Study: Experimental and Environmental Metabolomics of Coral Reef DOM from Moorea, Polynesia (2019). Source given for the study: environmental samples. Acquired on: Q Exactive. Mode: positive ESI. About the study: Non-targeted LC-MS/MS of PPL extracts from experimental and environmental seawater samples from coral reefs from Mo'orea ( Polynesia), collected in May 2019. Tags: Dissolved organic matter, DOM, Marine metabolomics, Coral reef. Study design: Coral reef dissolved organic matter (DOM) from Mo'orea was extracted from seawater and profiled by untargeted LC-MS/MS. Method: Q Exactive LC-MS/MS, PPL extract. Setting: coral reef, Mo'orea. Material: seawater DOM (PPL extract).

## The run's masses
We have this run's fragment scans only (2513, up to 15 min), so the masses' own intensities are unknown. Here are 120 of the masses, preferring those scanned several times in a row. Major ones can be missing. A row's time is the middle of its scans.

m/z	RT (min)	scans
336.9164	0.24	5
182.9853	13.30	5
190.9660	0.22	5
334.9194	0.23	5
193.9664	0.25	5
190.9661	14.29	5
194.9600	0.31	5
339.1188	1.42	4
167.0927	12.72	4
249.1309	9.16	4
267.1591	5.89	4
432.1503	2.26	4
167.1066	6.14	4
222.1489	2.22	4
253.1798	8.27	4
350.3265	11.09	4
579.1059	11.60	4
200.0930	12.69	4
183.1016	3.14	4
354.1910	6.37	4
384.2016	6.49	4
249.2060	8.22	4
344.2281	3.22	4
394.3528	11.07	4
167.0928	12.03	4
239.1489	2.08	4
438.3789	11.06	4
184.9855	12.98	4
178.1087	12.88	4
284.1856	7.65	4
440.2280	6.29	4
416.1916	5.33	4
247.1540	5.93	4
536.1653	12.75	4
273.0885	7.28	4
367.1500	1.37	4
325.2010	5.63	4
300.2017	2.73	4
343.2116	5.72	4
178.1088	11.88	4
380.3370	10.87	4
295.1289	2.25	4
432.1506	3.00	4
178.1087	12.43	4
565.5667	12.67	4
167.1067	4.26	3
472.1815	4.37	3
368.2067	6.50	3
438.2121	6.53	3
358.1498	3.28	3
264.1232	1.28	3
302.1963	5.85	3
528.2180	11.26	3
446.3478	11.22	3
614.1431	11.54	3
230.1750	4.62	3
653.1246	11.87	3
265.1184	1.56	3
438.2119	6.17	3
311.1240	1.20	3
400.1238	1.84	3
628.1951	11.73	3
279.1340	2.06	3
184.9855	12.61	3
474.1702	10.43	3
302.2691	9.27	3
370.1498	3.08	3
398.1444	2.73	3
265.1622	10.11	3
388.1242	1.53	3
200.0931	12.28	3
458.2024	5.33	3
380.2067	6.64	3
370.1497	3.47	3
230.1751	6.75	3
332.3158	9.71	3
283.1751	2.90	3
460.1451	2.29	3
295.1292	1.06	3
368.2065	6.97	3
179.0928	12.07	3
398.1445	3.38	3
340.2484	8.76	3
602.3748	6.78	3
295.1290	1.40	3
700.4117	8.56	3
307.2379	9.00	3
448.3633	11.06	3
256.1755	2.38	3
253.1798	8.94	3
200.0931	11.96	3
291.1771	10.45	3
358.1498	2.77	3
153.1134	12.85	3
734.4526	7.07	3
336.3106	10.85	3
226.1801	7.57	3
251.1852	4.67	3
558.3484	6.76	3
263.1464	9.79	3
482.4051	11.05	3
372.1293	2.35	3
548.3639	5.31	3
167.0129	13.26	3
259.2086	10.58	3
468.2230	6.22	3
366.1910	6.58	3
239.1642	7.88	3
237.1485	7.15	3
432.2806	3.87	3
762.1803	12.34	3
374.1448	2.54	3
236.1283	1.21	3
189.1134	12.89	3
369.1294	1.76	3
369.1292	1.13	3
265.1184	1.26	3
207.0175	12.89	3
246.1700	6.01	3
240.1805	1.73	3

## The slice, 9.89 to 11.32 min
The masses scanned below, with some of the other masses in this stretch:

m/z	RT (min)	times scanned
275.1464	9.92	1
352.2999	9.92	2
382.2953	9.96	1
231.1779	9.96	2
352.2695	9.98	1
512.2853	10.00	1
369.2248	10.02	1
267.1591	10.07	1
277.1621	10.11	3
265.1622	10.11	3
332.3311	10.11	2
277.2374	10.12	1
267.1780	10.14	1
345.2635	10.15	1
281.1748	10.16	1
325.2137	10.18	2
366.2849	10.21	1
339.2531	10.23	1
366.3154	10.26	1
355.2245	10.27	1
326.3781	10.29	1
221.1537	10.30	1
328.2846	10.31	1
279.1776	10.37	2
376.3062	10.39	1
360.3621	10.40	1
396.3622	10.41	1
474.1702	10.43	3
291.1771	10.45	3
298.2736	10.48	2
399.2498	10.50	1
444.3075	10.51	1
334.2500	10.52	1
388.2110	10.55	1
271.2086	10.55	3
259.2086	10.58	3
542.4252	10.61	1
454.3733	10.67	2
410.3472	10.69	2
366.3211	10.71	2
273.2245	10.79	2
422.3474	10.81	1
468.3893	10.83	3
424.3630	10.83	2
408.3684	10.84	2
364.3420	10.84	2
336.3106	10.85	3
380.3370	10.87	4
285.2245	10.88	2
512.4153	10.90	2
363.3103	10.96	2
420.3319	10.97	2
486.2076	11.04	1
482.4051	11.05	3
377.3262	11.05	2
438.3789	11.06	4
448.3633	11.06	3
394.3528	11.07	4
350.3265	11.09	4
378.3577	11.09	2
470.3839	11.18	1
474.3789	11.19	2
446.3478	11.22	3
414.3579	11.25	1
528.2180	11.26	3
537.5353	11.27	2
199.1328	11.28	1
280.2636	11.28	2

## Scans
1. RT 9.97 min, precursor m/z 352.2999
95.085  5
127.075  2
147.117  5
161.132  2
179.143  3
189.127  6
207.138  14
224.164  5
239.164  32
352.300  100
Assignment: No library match. No formula scored well. Low-mass fragments fit 161.132 C12H17+, 147.117 C11H15+, 127.075 C7H11O2+, 95.085 C7H11+.

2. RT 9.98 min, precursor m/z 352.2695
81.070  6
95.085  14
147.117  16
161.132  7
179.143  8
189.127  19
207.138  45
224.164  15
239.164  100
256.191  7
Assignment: Ion formula probably C17H38NO6+. This ion alone may not settle the call.
Peak assignments:
  81.070 = C6H9+
  95.085 = C7H11+
  147.117 = C11H15+
  161.132 = C12H17+
  179.143 = C12H19O+
  189.127 = C13H17O+
  239.164 = C14H23O3+
  256.191 = C14H26NO3+

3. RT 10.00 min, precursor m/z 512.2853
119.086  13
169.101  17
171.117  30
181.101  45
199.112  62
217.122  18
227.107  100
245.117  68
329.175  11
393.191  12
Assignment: Likely formula C26H38O9 ([M+NH4]+, ion C26H42NO9+).
Peak assignments:
  119.086 = C9H11+
  169.101 = C13H13+
  171.117 = C13H15+
  181.101 = C14H13+
  199.112 = C14H15O+
  217.122 = C14H17O2+
  227.107 = C15H15O2+
  245.117 = C15H17O3+
  393.191 = C21H29O7+

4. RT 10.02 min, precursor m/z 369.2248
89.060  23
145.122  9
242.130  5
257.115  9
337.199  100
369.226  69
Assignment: Likely formula C18H34O6 ([M+Na]+, ion C18H34NaO6+).
Peak assignments:
  89.060 = C4H9O2+
  145.122 = C8H17O2+
  337.199 = C17H30NaO5+ loss of CH4O
  369.226 = C18H34NaO6+ (precursor)

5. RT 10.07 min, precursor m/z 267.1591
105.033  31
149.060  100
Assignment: [M+H]+ of C15H22O4; best candidate, uncertain: 2-(2-butoxyethoxy)ethyl benzoate, CCCCOCCOCCOC(=O)c1ccccc1. Class: Benzene and substituted derivatives.
Chance of each structure for C15H22O4 [M+H]+:
  0.70 2-(2-butoxyethoxy)ethyl benzoate, CCCCOCCOCCOC(=O)c1ccccc1
  0.30 other
Peak assignments:
  105.033 = C7H5O+
  149.060 = C9H9O2+

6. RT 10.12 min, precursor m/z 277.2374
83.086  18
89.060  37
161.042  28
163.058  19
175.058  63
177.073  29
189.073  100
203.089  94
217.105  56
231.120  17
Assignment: Likely formula C15H32O4 ([M+H]+, ion C15H33O4+).

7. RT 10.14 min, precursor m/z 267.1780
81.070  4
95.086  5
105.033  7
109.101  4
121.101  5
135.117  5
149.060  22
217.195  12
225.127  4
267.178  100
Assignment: Ion formula probably C16H27OS+. This scan alone may not settle the call.
Peak assignments:
  81.070 = C6H9+
  95.086 = C7H11+
  105.033 = C7H5O+
  109.101 = C8H13+
  121.101 = C9H13+
  135.117 = C10H15+
  217.195 = C16H25+ loss of H2OS
  267.178 = C16H27OS+ (precursor)

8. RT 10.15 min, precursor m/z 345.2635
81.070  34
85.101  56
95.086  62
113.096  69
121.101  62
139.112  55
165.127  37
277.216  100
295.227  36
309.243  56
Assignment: A weak lead: FA 18:1;O3 methyl ester, C19H36O5, [M+H]+.
Peak assignments:
  81.070 = C6H9+
  85.101 = C6H13+
  95.086 = C7H11+
  113.096 = C7H13O+
  121.101 = C9H13+
  139.112 = C9H15O+
  165.127 = C11H17O+
  277.216 = C18H29O2+
  295.227 = C18H31O3+
  309.243 = C19H33O3+ loss of 2 H2O

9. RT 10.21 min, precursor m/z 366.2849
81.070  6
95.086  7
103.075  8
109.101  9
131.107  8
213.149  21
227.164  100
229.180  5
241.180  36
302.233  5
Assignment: Ion formula probably C18H40NO6+. This ion alone may not settle the call.

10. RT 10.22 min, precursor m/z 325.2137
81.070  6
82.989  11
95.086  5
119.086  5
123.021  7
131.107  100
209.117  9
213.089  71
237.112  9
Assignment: Ion formula probably C15H34O5P+.
Peak assignments:
  81.070 = C6H9+
  82.989 = H4O3P+
  95.086 = C7H11+
  119.086 = C9H11+
  123.021 = C3H8O3P+
  131.107 = C7H15O2+
  213.089 = C7H18O5P+

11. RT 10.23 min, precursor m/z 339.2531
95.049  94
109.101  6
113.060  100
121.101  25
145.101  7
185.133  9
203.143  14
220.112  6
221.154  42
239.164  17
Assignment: Likely formula C20H34O4 ([M+H]+, ion C20H35O4+).
Peak assignments:
  95.049 = C6H7O+
  109.101 = C8H13+
  113.060 = C6H9O2+
  121.101 = C9H13+
  145.101 = C11H13+
  185.133 = C14H17+
  221.154 = C14H21O2+
  239.164 = C14H23O3+

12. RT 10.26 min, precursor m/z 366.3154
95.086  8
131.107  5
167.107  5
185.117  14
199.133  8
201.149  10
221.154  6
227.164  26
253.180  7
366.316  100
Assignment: Ion formula probably C26H40N+. This scan alone may not settle the call.

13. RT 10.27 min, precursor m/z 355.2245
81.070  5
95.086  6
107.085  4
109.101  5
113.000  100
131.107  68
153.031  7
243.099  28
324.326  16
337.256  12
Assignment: Ion formula probably C23H31O3+.

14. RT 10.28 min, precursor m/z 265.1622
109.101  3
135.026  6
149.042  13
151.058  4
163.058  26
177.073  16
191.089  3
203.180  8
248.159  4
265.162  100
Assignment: Ion formula probably C16H25OS+.
Peak assignments:
  109.101 = C8H13+
  135.026 = C8H7S+
  149.042 = C9H9S+
  151.058 = C9H11S+
  163.058 = C10H11S+
  177.073 = C11H13S+ loss of C5H12O
  191.089 = C12H15S+ loss of C4H10O
  203.180 = C15H23+ loss of CH2OS
  248.159 = C16H24S+•
  265.162 = C16H25OS+ (precursor)

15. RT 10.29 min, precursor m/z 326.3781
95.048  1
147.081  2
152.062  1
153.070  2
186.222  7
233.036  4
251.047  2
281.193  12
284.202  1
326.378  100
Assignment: Ion formula probably C22H48N+.

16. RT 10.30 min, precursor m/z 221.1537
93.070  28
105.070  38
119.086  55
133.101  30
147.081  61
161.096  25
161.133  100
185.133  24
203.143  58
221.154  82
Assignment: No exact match. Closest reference: Walleminone, C=C1CC(O)C(O)C(C)C(=O)CC2C1CC2(C)C ([M+H-H2O]+ 235.1693), shifted by -14.0157 (-CH2). That gives C14H21O2+. Treat the relationship as a lead only.
Peak assignments:
  93.070 = C7H9+
  105.070 = C8H9+
  119.086 = C9H11+
  133.101 = C10H13+ loss of C4H8O2
  147.081 = C10H11O+ loss of C4H10O
  161.096 = C11H13O+ loss of C3H8O
  161.133 = C12H17+ loss of C2H4O2
  185.133 = C14H17+ loss of 2 H2O
  203.143 = C14H19O+ loss of H2O
  221.154 = C14H21O2+ (precursor)

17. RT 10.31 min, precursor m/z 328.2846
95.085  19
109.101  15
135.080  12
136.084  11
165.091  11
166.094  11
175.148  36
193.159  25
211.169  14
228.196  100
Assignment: Ion formula C19H38NO3+; adduct and structure open. This scan alone may not settle the call.
Peak assignments:
  95.085 = C7H11+
  109.101 = C8H13+
  135.080 = C9H11O+
  165.091 = C10H13O2+
  175.148 = C13H19+
  211.169 = C13H23O2+
  228.196 = C13H26NO2+

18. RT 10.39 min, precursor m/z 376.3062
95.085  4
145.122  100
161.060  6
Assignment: Ion formula probably C20H42NO5+.
Peak assignments:
  95.085 = C7H11+
  145.122 = C8H17O2+

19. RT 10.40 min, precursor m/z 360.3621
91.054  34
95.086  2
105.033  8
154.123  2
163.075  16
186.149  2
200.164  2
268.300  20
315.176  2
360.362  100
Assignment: [M]+ of C25H46N; probably Cetalkonium, CCCCCCCCCCCCCCCC[N+](C)(C)Cc1ccccc1 or a near isomer.
Peak assignments:
  91.054 = C7H7+
  95.086 = C7H11+
  268.300 = C18H38N+ loss of C7H8
  360.362 = C25H46N+ (precursor)

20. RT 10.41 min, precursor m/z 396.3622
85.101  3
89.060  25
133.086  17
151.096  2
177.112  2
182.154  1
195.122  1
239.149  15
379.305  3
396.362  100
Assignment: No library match. No formula scored well. Low-mass fragments fit 151.096 C6H15O4+, 133.086 C6H13O3+, 89.060 C4H9O2+, 85.101 C6H13+.

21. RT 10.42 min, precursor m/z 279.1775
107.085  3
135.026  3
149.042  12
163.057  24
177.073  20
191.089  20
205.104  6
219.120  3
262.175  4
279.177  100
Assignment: Ion formula probably C17H27OS+.
Peak assignments:
  107.085 = C8H11+
  135.026 = C8H7S+
  149.042 = C9H9S+
  163.057 = C10H11S+
  177.073 = C11H13S+
  191.089 = C12H15S+ loss of C5H12O
  205.104 = C13H17S+ loss of C4H10O
  219.120 = C14H19S+ loss of C3H8O
  262.175 = C17H26S+•
  279.177 = C17H27OS+ (precursor)

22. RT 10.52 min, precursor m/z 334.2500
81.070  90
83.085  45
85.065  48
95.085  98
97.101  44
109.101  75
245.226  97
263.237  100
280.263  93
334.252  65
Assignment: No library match. No formula scored well. Low-mass fragments fit 109.101 C8H13+, 97.101 C7H13+, 95.085 C7H11+, 85.065 C5H9O+, 83.085 C6H11+, 81.070 C6H9+.

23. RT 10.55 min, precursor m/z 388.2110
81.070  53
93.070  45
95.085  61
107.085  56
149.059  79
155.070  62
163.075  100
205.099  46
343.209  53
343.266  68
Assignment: Ion formula probably C22H30NO5+. This scan alone may not settle the call.
Peak assignments:
  81.070 = C6H9+
  93.070 = C7H9+
  95.085 = C7H11+
  107.085 = C8H11+
  149.059 = C9H9O2+
  155.070 = C8H11O3+
  163.075 = C10H11O2+

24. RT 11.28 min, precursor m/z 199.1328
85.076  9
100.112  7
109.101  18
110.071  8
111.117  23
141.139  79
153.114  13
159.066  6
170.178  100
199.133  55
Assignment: Ion formula probably C11H19O3+. Some main peaks are unassigned, so the spectrum may be mixed.

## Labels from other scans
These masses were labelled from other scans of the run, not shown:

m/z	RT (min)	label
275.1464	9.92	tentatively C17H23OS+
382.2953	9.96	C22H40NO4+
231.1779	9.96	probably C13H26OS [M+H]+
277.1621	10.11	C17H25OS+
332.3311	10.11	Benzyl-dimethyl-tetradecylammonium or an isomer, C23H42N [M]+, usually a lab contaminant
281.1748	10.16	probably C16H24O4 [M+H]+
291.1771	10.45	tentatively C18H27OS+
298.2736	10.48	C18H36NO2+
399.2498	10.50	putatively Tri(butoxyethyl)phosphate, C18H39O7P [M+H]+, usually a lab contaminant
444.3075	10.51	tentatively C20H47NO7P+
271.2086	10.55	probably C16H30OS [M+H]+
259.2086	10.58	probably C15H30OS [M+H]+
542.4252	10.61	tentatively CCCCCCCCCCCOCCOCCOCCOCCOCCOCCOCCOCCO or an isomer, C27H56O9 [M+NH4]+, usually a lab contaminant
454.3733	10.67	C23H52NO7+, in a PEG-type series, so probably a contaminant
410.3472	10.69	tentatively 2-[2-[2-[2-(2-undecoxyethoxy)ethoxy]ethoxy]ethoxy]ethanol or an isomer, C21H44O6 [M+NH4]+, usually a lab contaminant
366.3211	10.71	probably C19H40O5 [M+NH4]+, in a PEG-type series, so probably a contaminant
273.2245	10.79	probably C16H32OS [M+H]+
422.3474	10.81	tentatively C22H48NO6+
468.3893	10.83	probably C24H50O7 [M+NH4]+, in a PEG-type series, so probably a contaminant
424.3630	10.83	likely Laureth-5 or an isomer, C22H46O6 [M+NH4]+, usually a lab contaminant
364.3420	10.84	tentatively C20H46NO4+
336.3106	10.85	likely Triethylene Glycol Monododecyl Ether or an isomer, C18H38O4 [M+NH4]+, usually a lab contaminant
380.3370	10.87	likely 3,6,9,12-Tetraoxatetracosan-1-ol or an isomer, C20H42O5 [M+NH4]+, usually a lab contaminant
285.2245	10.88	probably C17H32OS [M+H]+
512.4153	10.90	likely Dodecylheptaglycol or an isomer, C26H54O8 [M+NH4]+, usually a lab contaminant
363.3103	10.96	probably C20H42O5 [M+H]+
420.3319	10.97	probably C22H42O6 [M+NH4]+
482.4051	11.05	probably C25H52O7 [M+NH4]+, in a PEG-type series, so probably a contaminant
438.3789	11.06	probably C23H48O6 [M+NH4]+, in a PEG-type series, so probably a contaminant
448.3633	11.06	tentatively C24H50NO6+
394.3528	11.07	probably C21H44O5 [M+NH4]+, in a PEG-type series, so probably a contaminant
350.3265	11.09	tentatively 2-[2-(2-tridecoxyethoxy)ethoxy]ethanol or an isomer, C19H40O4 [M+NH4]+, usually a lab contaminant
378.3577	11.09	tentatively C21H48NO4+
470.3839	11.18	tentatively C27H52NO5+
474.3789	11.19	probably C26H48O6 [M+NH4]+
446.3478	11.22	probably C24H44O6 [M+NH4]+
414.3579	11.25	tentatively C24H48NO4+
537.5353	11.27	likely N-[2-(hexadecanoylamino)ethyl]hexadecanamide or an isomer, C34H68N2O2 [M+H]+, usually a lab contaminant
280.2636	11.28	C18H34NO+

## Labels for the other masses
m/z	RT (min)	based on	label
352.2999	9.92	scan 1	unknown
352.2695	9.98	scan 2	tentatively C17H38NO6+
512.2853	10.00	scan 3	probably C26H38O9 [M+NH4]+
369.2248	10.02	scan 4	probably C18H34O6 [M+Na]+
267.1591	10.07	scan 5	tentatively 2-(2-butoxyethoxy)ethyl benzoate, C15H22O4 [M+H]+, usually a lab contaminant
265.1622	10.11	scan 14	tentatively C16H25OS+
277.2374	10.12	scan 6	probably C15H32O4 [M+H]+
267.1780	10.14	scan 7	tentatively C16H27OS+
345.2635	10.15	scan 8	tentatively FA 18:1;O3 methyl ester, C19H36O5 [M+H]+
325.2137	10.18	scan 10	tentatively C15H34O5P+
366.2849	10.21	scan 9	tentatively C18H40NO6+
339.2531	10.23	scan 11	probably C20H34O4 [M+H]+
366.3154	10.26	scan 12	tentatively C26H40N+
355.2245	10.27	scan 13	tentatively C23H31O3+
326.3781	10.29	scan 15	tentatively C22H48N+
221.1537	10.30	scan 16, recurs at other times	C14H21O2+ (perhaps background, or a peak's tail)
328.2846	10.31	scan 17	probably C19H38NO3+
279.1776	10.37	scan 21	tentatively C17H27OS+
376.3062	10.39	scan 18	tentatively C20H42NO5+
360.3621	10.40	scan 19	likely Cetalkonium or an isomer, C25H46N [M]+, usually a lab contaminant
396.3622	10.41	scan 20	unknown
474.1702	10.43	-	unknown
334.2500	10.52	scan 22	unknown
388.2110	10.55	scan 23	tentatively C22H30NO5+
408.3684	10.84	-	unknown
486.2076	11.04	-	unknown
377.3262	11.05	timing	probably [M+H]+ of the molecule that gives 394.3528 (C21H44O5), in a PEG-type series, so probably a contaminant
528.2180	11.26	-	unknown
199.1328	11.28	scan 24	tentatively C11H19O3+ (the spectrum may be mixed)

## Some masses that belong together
- At 11.07 min, 2 masses probably come from one molecule, C21H44O5, in a PEG-type series, so probably a contaminant: 394.3528 [M+NH4]+ and 377.3262 [M+H]+.